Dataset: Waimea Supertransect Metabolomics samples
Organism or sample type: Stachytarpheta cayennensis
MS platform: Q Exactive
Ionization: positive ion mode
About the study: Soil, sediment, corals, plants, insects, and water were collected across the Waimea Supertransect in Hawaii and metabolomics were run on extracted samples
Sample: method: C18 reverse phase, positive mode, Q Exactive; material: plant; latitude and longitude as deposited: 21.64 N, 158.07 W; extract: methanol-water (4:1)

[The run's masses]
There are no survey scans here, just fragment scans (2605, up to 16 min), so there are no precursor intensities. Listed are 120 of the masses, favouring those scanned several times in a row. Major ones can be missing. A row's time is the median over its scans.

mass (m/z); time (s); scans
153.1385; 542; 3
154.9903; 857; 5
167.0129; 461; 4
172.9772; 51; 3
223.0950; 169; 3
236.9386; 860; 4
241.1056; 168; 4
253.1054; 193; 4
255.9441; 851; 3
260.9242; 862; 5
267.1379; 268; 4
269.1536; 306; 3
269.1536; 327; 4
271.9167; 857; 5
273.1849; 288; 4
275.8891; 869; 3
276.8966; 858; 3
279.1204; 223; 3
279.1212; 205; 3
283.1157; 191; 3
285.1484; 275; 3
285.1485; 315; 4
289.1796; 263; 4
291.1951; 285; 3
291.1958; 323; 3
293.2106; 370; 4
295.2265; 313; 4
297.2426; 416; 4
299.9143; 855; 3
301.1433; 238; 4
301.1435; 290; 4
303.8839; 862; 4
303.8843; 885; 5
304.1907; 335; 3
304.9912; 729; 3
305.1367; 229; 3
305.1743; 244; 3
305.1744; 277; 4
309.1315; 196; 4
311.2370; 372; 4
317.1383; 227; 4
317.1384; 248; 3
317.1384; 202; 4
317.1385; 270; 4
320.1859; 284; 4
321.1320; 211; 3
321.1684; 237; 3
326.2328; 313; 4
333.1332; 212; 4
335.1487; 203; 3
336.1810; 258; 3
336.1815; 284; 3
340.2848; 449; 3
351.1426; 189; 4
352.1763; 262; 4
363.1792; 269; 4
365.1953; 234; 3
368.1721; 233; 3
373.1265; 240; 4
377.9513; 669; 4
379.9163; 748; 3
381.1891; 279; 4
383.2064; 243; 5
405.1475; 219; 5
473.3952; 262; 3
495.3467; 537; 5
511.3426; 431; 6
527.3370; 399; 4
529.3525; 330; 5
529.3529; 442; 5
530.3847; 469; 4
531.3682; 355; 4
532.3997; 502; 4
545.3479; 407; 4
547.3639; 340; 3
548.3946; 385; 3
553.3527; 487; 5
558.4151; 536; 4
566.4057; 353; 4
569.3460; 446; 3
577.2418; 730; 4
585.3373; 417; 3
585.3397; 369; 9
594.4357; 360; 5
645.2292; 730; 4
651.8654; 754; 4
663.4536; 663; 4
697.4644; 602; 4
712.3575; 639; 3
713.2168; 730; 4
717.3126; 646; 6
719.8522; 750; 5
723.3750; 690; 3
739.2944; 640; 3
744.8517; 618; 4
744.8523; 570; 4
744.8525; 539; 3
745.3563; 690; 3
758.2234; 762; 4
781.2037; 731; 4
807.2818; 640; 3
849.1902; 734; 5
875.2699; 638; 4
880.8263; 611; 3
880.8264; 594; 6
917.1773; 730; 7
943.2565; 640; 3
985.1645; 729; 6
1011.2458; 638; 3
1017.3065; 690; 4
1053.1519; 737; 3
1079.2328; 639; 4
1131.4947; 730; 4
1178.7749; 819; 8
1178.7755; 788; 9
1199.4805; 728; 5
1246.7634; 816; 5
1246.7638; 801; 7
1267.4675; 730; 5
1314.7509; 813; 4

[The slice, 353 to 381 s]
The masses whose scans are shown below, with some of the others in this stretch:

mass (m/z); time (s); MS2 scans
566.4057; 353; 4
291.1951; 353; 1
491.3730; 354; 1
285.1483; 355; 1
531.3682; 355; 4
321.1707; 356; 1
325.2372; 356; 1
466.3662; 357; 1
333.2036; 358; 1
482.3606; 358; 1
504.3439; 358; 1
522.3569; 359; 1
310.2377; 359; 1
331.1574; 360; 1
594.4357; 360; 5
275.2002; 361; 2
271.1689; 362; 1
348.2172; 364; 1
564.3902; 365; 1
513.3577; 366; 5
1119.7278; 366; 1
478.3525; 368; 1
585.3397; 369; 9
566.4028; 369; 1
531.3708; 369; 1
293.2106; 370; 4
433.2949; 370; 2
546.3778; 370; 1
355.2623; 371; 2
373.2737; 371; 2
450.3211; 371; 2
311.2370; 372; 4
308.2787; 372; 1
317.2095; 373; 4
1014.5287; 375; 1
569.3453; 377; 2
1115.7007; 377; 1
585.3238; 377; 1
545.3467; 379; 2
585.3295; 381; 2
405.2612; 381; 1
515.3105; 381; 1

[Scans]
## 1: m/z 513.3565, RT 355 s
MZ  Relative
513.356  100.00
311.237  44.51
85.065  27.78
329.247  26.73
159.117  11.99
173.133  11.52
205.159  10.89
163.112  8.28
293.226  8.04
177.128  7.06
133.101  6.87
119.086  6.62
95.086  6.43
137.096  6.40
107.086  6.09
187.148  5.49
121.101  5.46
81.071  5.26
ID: Composition C32H49O5+; not identified further. Estimated probability 1.00.
Assigned peaks: 81.071: C6H9+; 85.065: C5H9O+; 95.086: C7H11+; 107.086: C8H11+; 119.086: C9H11+; 121.101: C9H13+; 133.101: C10H13+; 137.096: C9H13O+; 159.117: C12H15+; 163.112: C11H15O+; 173.133: C13H17+; 177.128: C12H17O+; 187.148: C14H19+; 205.159: C14H21O+; 293.226: C22H29+; 311.237: C22H31O+; 329.247: C22H33O2+; 513.356: C32H49O5+ precursor

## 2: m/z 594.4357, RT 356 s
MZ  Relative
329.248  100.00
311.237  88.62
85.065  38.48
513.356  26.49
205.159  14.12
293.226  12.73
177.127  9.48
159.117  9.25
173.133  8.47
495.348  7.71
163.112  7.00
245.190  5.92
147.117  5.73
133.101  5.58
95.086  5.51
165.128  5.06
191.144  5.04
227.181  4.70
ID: Likely formula C34H56O7 ([M+NH4]+, ion C34H60NO7+). Estimated probability 0.85.
Assigned peaks: 85.065: C5H9O+; 95.086: C7H11+; 133.101: C10H13+; 147.117: C11H15+; 159.117: C12H15+; 163.112: C11H15O+; 165.128: C11H17O+; 173.133: C13H17+; 177.127: C12H17O+; 191.144: C13H19O+; 205.159: C14H21O+; 227.181: C17H23+; 245.190: C17H25O+; 293.226: C22H29+; 311.237: C22H31O+; 329.248: C22H33O2+; 495.348: C32H47O4+; 513.356: C32H49O5+

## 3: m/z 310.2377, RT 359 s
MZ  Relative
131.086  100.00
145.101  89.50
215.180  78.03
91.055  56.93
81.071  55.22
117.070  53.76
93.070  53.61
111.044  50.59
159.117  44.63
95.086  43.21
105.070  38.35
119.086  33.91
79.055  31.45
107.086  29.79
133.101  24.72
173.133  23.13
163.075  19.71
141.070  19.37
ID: Likely formula C18H28O3 ([M+NH4]+, ion C18H32NO3+). Estimated probability 0.73.
Assigned peaks: 79.055: C6H7+; 81.071: C6H9+; 91.055: C7H7+; 93.070: C7H9+; 95.086: C7H11+; 105.070: C8H9+; 107.086: C8H11+; 111.044: C6H7O2+; 117.070: C9H9+; 119.086: C9H11+; 131.086: C10H11+; 133.101: C10H13+; 141.070: C11H9+; 145.101: C11H13+; 159.117: C12H15+; 163.075: C10H11O2+; 215.180: C16H23+

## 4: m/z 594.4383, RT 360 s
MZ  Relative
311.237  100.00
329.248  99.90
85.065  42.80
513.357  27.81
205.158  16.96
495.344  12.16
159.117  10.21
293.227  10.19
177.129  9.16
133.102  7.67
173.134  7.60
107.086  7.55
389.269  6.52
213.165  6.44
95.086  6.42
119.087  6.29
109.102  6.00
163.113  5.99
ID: Likely formula C34H56O7 ([M+NH4]+, ion C34H60NO7+). Estimated probability 0.85.
Assigned peaks: 85.065: C5H9O+; 95.086: C7H11+; 107.086: C8H11+; 109.102: C8H13+; 119.087: C9H11+; 133.102: C10H13+; 159.117: C12H15+; 163.113: C11H15O+; 173.134: C13H17+; 177.129: C12H17O+; 205.158: C14H21O+; 213.165: C16H21+; 293.227: C22H29+; 311.237: C22H31O+; 329.248: C22H33O2+; 389.269: C24H37O4+; 513.357: C32H49O5+

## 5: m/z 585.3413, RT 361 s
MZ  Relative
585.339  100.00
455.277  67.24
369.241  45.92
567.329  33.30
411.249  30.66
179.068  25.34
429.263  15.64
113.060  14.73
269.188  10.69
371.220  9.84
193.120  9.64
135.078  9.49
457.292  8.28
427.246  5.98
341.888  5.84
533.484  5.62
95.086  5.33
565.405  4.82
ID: Tentative composition C32H50NaO8+. Estimated probability 0.51.
Assigned peaks: 95.086: C7H11+; 113.060: C6H9O2+; 135.078: C7H12NaO+; 179.068: C8H12NaO3+; 193.120: C10H18NaO2+; 269.188: C17H26NaO+; 369.241: C22H34NaO3+; 371.220: C21H32NaO4+; 427.246: C24H36NaO5+; 455.277: C26H40NaO5+; 457.292: C26H42NaO5+; 567.329: C32H48NaO7+ (loss of H2O); 585.339: C32H50NaO8+ precursor

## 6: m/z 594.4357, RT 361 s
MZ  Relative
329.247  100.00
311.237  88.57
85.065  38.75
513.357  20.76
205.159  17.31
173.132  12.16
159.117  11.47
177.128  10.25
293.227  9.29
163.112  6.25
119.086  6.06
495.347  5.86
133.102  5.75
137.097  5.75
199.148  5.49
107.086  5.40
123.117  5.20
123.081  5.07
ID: Likely formula C34H56O7 ([M+NH4]+, ion C34H60NO7+). Estimated probability 0.85.
Assigned peaks: 85.065: C5H9O+; 107.086: C8H11+; 119.086: C9H11+; 123.081: C8H11O+; 123.117: C9H15+; 133.102: C10H13+; 137.097: C9H13O+; 159.117: C12H15+; 163.112: C11H15O+; 173.132: C13H17+; 177.128: C12H17O+; 199.148: C15H19+; 205.159: C14H21O+; 293.227: C22H29+; 311.237: C22H31O+; 329.247: C22H33O2+; 495.347: C32H47O4+; 513.357: C32H49O5+

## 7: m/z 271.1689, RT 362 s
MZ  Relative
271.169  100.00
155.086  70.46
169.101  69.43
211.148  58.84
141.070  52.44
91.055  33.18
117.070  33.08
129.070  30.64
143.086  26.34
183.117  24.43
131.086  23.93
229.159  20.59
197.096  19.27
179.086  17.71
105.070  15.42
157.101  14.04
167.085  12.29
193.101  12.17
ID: Composition C18H23O2+; not identified further. Estimated probability 1.00.
Assigned peaks: 91.055: C7H7+; 105.070: C8H9+; 117.070: C9H9+; 129.070: C10H9+; 131.086: C10H11+; 141.070: C11H9+; 143.086: C11H11+; 155.086: C12H11+; 157.101: C12H13+; 167.085: C13H11+; 169.101: C13H13+; 183.117: C14H15+ (loss of C4H8O2); 193.101: C15H13+; 197.096: C14H13O+ (loss of C4H10O); 211.148: C16H19+ (loss of C2H4O2); 229.159: C16H21O+ (loss of C2H2O); 271.169: C18H23O2+ precursor

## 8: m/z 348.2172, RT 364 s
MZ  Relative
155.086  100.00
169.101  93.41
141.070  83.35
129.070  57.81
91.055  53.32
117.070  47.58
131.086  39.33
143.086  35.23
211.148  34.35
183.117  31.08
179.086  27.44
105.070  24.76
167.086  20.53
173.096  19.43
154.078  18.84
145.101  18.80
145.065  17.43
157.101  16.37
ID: Composition C20H30NO4+; not identified further. Estimated probability 1.00.
Assigned peaks: 91.055: C7H7+; 105.070: C8H9+; 117.070: C9H9+; 129.070: C10H9+; 131.086: C10H11+; 141.070: C11H9+; 143.086: C11H11+; 145.065: C10H9O+; 145.101: C11H13+; 154.078: C12H10+•; 155.086: C12H11+; 157.101: C12H13+; 167.086: C13H11+; 169.101: C13H13+; 173.096: C12H13O+; 179.086: C14H11+; 183.117: C14H15+; 211.148: C16H19+

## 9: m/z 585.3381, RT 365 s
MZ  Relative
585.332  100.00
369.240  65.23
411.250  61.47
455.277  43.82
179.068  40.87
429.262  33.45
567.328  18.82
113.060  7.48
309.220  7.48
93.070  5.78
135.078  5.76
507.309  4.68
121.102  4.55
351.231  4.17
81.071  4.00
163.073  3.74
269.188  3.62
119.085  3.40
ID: Mass differences fit H2O to 567.328. Tentative formulas, best first: C32H50NaO8+, score 0.52. If right, neutral C32H50O8, [M+Na]+. Under C32H50NaO8+: assigned product ions: 567.328 C32H48NaO7+, 507.309 C30H44NaO5+, 455.277 C26H40NaO5+, 429.262 C24H38NaO5+, 411.250 C24H36NaO4+, 369.240 C22H34NaO3+, 351.231 C22H32NaO2+, 309.220 C20H30NaO+, 269.188 C17H26NaO+, 179.068 C8H12NaO3+, 163.073 C8H12NaO2+, 135.078 C7H12NaO+, 121.102 C9H13+, 119.085 C9H11+, 113.060 C6H9O2+, 93.070 C7H9+, 81.071 C6H9+.

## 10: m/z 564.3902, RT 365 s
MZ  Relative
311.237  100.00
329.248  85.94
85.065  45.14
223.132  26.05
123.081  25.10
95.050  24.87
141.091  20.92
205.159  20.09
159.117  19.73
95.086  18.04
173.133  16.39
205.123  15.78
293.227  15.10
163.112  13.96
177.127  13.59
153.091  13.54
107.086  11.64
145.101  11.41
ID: Tentative composition C32H54NO7+. Estimated probability 0.83.
Assigned peaks: 85.065: C5H9O+; 95.050: C6H7O+; 95.086: C7H11+; 107.086: C8H11+; 123.081: C8H11O+; 141.091: C8H13O2+; 145.101: C11H13+; 153.091: C9H13O2+; 159.117: C12H15+; 163.112: C11H15O+; 173.133: C13H17+; 177.127: C12H17O+; 205.123: C13H17O2+; 205.159: C14H21O+; 293.227: C22H29+; 311.237: C22H31O+; 329.248: C22H33O2+

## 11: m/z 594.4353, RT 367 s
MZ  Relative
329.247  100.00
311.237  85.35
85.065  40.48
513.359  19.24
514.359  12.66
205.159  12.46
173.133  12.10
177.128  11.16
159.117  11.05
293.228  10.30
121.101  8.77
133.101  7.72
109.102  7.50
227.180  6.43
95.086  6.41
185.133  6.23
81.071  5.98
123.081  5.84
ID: Likely formula C34H56O7 ([M+NH4]+, ion C34H60NO7+). Estimated probability 0.84.
Assigned peaks: 81.071: C6H9+; 85.065: C5H9O+; 95.086: C7H11+; 109.102: C8H13+; 121.101: C9H13+; 123.081: C8H11O+; 133.101: C10H13+; 159.117: C12H15+; 173.133: C13H17+; 177.128: C12H17O+; 185.133: C14H17+; 205.159: C14H21O+; 227.180: C17H23+; 293.228: C22H29+; 311.237: C22H31O+; 329.247: C22H33O2+; 513.359: C32H49O5+

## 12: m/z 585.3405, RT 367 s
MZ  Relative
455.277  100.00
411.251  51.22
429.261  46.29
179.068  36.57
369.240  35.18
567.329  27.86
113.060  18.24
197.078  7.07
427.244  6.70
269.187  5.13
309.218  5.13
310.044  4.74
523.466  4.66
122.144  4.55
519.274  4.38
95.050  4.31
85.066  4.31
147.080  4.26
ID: Tentative composition C32H50NaO8+. Estimated probability 0.51.
Assigned peaks: 85.066: C5H9O+; 95.050: C6H7O+; 113.060: C6H9O2+; 147.080: C10H11O+; 179.068: C8H12NaO3+; 197.078: C8H14NaO4+; 369.240: C22H34NaO3+; 411.251: C24H36NaO4+; 429.261: C24H38NaO5+; 455.277: C26H40NaO5+; 567.329: C32H48NaO7+ (loss of H2O)

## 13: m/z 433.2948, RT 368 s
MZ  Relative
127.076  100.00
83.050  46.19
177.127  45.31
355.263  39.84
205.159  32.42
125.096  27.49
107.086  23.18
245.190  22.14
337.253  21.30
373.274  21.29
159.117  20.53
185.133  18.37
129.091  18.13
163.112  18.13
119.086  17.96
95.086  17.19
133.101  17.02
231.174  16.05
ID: Composition C26H41O5+; not identified further. Estimated probability 0.97.
Assigned peaks: 83.050: C5H7O+; 95.086: C7H11+; 107.086: C8H11+; 119.086: C9H11+; 125.096: C8H13O+; 127.076: C7H11O2+; 129.091: C7H13O2+; 133.101: C10H13+; 159.117: C12H15+; 163.112: C11H15O+; 177.127: C12H17O+; 185.133: C14H17+; 205.159: C14H21O+; 231.174: C16H23O+; 245.190: C17H25O+; 337.253: C24H33O+; 355.263: C24H35O2+ (loss of C2H6O3); 373.274: C24H37O3+ (loss of C2H4O2)

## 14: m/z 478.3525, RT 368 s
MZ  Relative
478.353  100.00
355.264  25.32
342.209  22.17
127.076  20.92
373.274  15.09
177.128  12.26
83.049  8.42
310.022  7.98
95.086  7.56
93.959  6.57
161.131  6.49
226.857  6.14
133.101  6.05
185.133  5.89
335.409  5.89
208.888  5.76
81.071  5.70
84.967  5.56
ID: Small ions: 133.101 C10H13+, 127.076 C7H11O2+, 95.086 C7H11+, 83.049 C5H7O+, 81.071 C6H9+.

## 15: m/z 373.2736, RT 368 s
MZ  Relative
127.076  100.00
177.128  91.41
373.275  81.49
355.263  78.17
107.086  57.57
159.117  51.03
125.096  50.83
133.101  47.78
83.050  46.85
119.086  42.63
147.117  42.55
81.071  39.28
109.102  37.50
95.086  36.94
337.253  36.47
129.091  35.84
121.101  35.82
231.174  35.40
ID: Composition C24H37O3+; not identified further. Estimated probability 1.00.
Assigned peaks: 81.071: C6H9+; 83.050: C5H7O+; 95.086: C7H11+; 107.086: C8H11+; 109.102: C8H13+; 119.086: C9H11+; 121.101: C9H13+; 125.096: C8H13O+; 127.076: C7H11O2+; 129.091: C7H13O2+; 133.101: C10H13+; 147.117: C11H15+; 159.117: C12H15+; 177.128: C12H17O+; 231.174: C16H23O+; 337.253: C24H33O+ (loss of 2 H2O); 355.263: C24H35O2+ (loss of H2O); 373.275: C24H37O3+ precursor

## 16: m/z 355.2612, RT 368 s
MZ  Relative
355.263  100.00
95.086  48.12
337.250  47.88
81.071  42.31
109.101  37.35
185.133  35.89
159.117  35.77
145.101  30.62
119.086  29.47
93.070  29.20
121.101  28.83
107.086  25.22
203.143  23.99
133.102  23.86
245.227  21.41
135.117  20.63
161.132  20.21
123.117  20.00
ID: Composition C24H35O2+; not identified further. Estimated probability 1.00.
Assigned peaks: 81.071: C6H9+; 93.070: C7H9+; 95.086: C7H11+; 107.086: C8H11+; 109.101: C8H13+; 119.086: C9H11+; 121.101: C9H13+; 123.117: C9H15+; 133.102: C10H13+; 135.117: C10H15+; 145.101: C11H13+; 159.117: C12H15+; 161.132: C12H17+; 185.133: C14H17+; 203.143: C14H19O+; 245.227: C18H29+; 355.263: C24H35O2+ precursor

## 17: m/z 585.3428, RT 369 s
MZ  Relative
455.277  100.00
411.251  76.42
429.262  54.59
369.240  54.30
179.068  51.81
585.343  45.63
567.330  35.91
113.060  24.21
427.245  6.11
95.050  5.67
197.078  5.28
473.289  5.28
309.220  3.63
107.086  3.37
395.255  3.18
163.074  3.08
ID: Tentative composition C32H50NaO8+. Estimated probability 0.51.
Assigned peaks: 95.050: C6H7O+; 113.060: C6H9O2+; 179.068: C8H12NaO3+; 197.078: C8H14NaO4+; 369.240: C22H34NaO3+; 411.251: C24H36NaO4+; 427.245: C24H36NaO5+; 429.262: C24H38NaO5+; 455.277: C26H40NaO5+; 567.330: C32H48NaO7+ (loss of H2O); 585.343: C32H50NaO8+ precursor

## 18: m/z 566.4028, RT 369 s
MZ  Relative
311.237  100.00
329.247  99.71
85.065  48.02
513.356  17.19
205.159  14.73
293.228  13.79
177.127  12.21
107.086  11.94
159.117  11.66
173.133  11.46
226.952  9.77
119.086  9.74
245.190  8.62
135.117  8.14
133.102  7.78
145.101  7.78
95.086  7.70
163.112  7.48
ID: Likely formula C32H52O7 ([M+NH4]+, ion C32H56NO7+). Estimated probability 0.98.
Assigned peaks: 85.065: C5H9O+; 95.086: C7H11+; 107.086: C8H11+; 119.086: C9H11+; 133.102: C10H13+; 135.117: C10H15+; 145.101: C11H13+; 159.117: C12H15+; 163.112: C11H15O+; 173.133: C13H17+; 177.127: C12H17O+; 205.159: C14H21O+; 245.190: C17H25O+; 293.228: C22H29+; 311.237: C22H31O+; 329.247: C22H33O2+

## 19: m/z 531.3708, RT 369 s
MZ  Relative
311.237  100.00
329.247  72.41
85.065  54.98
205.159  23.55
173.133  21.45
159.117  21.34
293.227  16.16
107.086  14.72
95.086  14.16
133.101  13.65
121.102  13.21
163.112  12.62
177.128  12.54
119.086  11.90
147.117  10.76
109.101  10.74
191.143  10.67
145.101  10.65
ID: Tentative composition C32H51O6+. Estimated probability 0.77.
Assigned peaks: 85.065: C5H9O+; 95.086: C7H11+; 107.086: C8H11+; 109.101: C8H13+; 119.086: C9H11+; 121.102: C9H13+; 133.101: C10H13+; 145.101: C11H13+; 147.117: C11H15+; 159.117: C12H15+; 163.112: C11H15O+; 173.133: C13H17+; 177.128: C12H17O+; 191.143: C13H19O+; 205.159: C14H21O+; 293.227: C22H29+; 311.237: C22H31O+; 329.247: C22H33O2+

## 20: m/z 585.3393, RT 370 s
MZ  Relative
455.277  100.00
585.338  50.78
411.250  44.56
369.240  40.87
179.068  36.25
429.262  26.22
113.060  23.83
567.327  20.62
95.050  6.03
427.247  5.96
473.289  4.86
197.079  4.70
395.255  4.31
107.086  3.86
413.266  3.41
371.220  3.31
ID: Tentative composition C32H50NaO8+. Estimated probability 0.51.
Assigned peaks: 95.050: C6H7O+; 113.060: C6H9O2+; 179.068: C8H12NaO3+; 197.079: C8H14NaO4+; 369.240: C22H34NaO3+; 395.255: C24H36NaO3+; 411.250: C24H36NaO4+; 427.247: C24H36NaO5+; 429.262: C24H38NaO5+; 455.277: C26H40NaO5+; 585.338: C32H50NaO8+ precursor

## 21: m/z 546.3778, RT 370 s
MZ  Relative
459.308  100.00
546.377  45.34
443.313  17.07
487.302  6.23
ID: Tentative composition C32H52NO6+. Another ion of the same compound would help confirm this.

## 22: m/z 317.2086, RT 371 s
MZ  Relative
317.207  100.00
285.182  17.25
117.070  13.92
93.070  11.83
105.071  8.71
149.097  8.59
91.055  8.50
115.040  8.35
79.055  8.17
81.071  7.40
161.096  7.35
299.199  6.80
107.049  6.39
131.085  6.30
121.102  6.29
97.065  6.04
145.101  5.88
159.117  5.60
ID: Mass differences fit H2O to 299.199, CH4O to 285.182. Tentative formulas, best first: C18H30NaO3+, score 0.59. If right, neutral C18H30O3, [M+Na]+. Under C18H30NaO3+: fragments: 299.199 C18H28NaO2+, 285.182 C17H26NaO2+, 161.096 C11H13O+, 159.117 C12H15+, 149.097 C10H13O+, 145.101 C11H13+, 131.085 C10H11+, 121.102 C9H13+, 117.070 C9H9+, 115.040 C5H7O3+, 107.049 C7H7O+, 105.071 C8H9+, 97.065 C6H9O+, 93.070 C7H9+, 91.055 C7H7+, 81.071 C6H9+, 79.055 C6H7+. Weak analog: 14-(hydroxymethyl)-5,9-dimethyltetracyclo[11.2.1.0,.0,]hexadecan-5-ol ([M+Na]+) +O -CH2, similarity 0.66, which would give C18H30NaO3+.

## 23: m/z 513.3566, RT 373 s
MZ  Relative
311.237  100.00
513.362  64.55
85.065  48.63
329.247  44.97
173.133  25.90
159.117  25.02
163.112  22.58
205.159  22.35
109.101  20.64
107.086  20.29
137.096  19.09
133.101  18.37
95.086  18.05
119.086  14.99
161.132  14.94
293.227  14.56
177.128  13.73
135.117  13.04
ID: Tentative formulas, best first: C32H49O5+, score 0.82. Under C32H49O5+: assigned ions: 329.247 C22H33O2+, 311.237 C22H31O+, 293.227 C22H29+, 205.159 C14H21O+, 177.128 C12H17O+, 173.133 C13H17+, 163.112 C11H15O+, 161.132 C12H17+, 159.117 C12H15+, 137.096 C9H13O+, 135.117 C10H15+, 133.101 C10H13+, 119.086 C9H11+, 109.101 C8H13+, 107.086 C8H11+, 95.086 C7H11+, 85.065 C5H9O+. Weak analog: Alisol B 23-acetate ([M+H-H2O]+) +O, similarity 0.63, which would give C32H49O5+.

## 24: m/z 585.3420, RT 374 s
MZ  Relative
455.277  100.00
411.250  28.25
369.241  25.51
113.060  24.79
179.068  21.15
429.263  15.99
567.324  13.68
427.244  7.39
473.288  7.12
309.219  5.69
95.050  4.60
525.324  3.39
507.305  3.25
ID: Tentative composition C32H50NaO8+. Estimated probability 0.51.
Assigned peaks: 95.050: C6H7O+; 113.060: C6H9O2+; 179.068: C8H12NaO3+; 309.219: C20H30NaO+; 369.241: C22H34NaO3+; 411.250: C24H36NaO4+; 455.277: C26H40NaO5+; 473.288: C26H42NaO6+

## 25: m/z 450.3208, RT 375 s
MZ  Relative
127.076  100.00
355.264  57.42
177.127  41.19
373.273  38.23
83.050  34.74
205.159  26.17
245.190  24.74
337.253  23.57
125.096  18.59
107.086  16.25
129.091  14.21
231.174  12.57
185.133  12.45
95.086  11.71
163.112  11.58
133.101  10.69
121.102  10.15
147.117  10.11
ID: Composition C26H44NO5+; not identified further. Estimated probability 0.99.
Assigned peaks: 83.050: C5H7O+; 95.086: C7H11+; 107.086: C8H11+; 121.102: C9H13+; 125.096: C8H13O+; 127.076: C7H11O2+; 129.091: C7H13O2+; 133.101: C10H13+; 147.117: C11H15+; 163.112: C11H15O+; 177.127: C12H17O+; 185.133: C14H17+; 205.159: C14H21O+; 231.174: C16H23O+; 245.190: C17H25O+; 337.253: C24H33O+; 355.264: C24H35O2+; 373.273: C24H37O3+ (loss of C2H7NO2)

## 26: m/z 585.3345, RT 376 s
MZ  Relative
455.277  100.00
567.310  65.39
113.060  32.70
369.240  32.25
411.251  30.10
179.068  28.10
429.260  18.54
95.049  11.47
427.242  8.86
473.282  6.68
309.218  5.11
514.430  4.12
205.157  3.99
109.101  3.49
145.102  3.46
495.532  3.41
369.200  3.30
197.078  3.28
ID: Small ions: 113.060 C6H9O2+, 95.049 C6H7O+.

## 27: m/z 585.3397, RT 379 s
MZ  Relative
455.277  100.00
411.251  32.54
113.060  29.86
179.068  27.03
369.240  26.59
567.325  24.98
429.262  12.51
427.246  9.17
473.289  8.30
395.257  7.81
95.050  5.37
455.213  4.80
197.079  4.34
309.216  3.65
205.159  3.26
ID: Small ions: 113.060 C6H9O2+, 95.050 C6H7O+. Tentative formulas, best first: C32H50NaO8+, score 0.22.

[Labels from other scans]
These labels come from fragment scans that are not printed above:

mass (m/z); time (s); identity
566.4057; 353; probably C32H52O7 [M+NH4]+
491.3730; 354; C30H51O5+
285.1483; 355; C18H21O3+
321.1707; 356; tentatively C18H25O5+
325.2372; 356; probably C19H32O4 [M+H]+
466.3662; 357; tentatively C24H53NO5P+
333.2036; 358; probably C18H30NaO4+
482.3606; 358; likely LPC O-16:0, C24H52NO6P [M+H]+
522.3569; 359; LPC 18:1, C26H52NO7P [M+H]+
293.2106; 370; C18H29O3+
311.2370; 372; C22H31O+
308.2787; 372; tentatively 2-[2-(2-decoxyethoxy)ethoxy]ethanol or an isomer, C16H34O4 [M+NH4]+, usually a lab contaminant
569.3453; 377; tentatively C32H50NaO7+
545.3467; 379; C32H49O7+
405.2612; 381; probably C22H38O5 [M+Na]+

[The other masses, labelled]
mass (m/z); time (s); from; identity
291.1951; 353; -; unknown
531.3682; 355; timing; probably [M+H-H2O]+ of the molecule that gives 566.4057 (C32H52O7)
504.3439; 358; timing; probably [M+Na]+ of the molecule that gives 482.3606 (likely LPC O-16:0)
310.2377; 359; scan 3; probably C18H28O3 [M+NH4]+
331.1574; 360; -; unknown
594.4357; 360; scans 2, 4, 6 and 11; probably C34H56O7 [M+NH4]+
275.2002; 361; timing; probably [M+H-H2O]+ of the molecule that gives 310.2377 (C18H28O3)
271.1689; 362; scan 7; C18H23O2+
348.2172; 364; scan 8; C20H30NO4+
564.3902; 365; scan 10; tentatively C32H54NO7+
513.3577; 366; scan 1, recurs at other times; C32H49O5+ (perhaps background, or a peak's tail)
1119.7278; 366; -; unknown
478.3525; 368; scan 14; unknown
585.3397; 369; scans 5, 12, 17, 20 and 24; tentatively C32H50NaO8+
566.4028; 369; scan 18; probably C32H52O7 [M+NH4]+
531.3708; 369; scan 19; tentatively C32H51O6+
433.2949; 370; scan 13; C26H41O5+
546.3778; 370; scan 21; tentatively C32H52NO6+
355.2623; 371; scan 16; C24H35O2+
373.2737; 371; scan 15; C24H37O3+
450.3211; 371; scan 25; C26H44NO5+
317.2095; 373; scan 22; unknown
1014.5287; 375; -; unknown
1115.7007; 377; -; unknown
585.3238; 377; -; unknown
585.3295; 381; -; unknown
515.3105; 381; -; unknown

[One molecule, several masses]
- At 353 s, 2 masses probably come from one molecule, C32H52O7: 566.4057 [M+NH4]+ and 531.3682 [M+H-H2O]+.
- At 358 s, 2 masses probably come from one molecule, likely LPC O-16:0 (C24H52NO6P): 482.3606 [M+H]+ and 504.3439 [M+Na]+.
- At 359 s, 2 masses probably come from one molecule, C18H28O3: 310.2377 [M+NH4]+ and 275.2002 [M+H-H2O]+.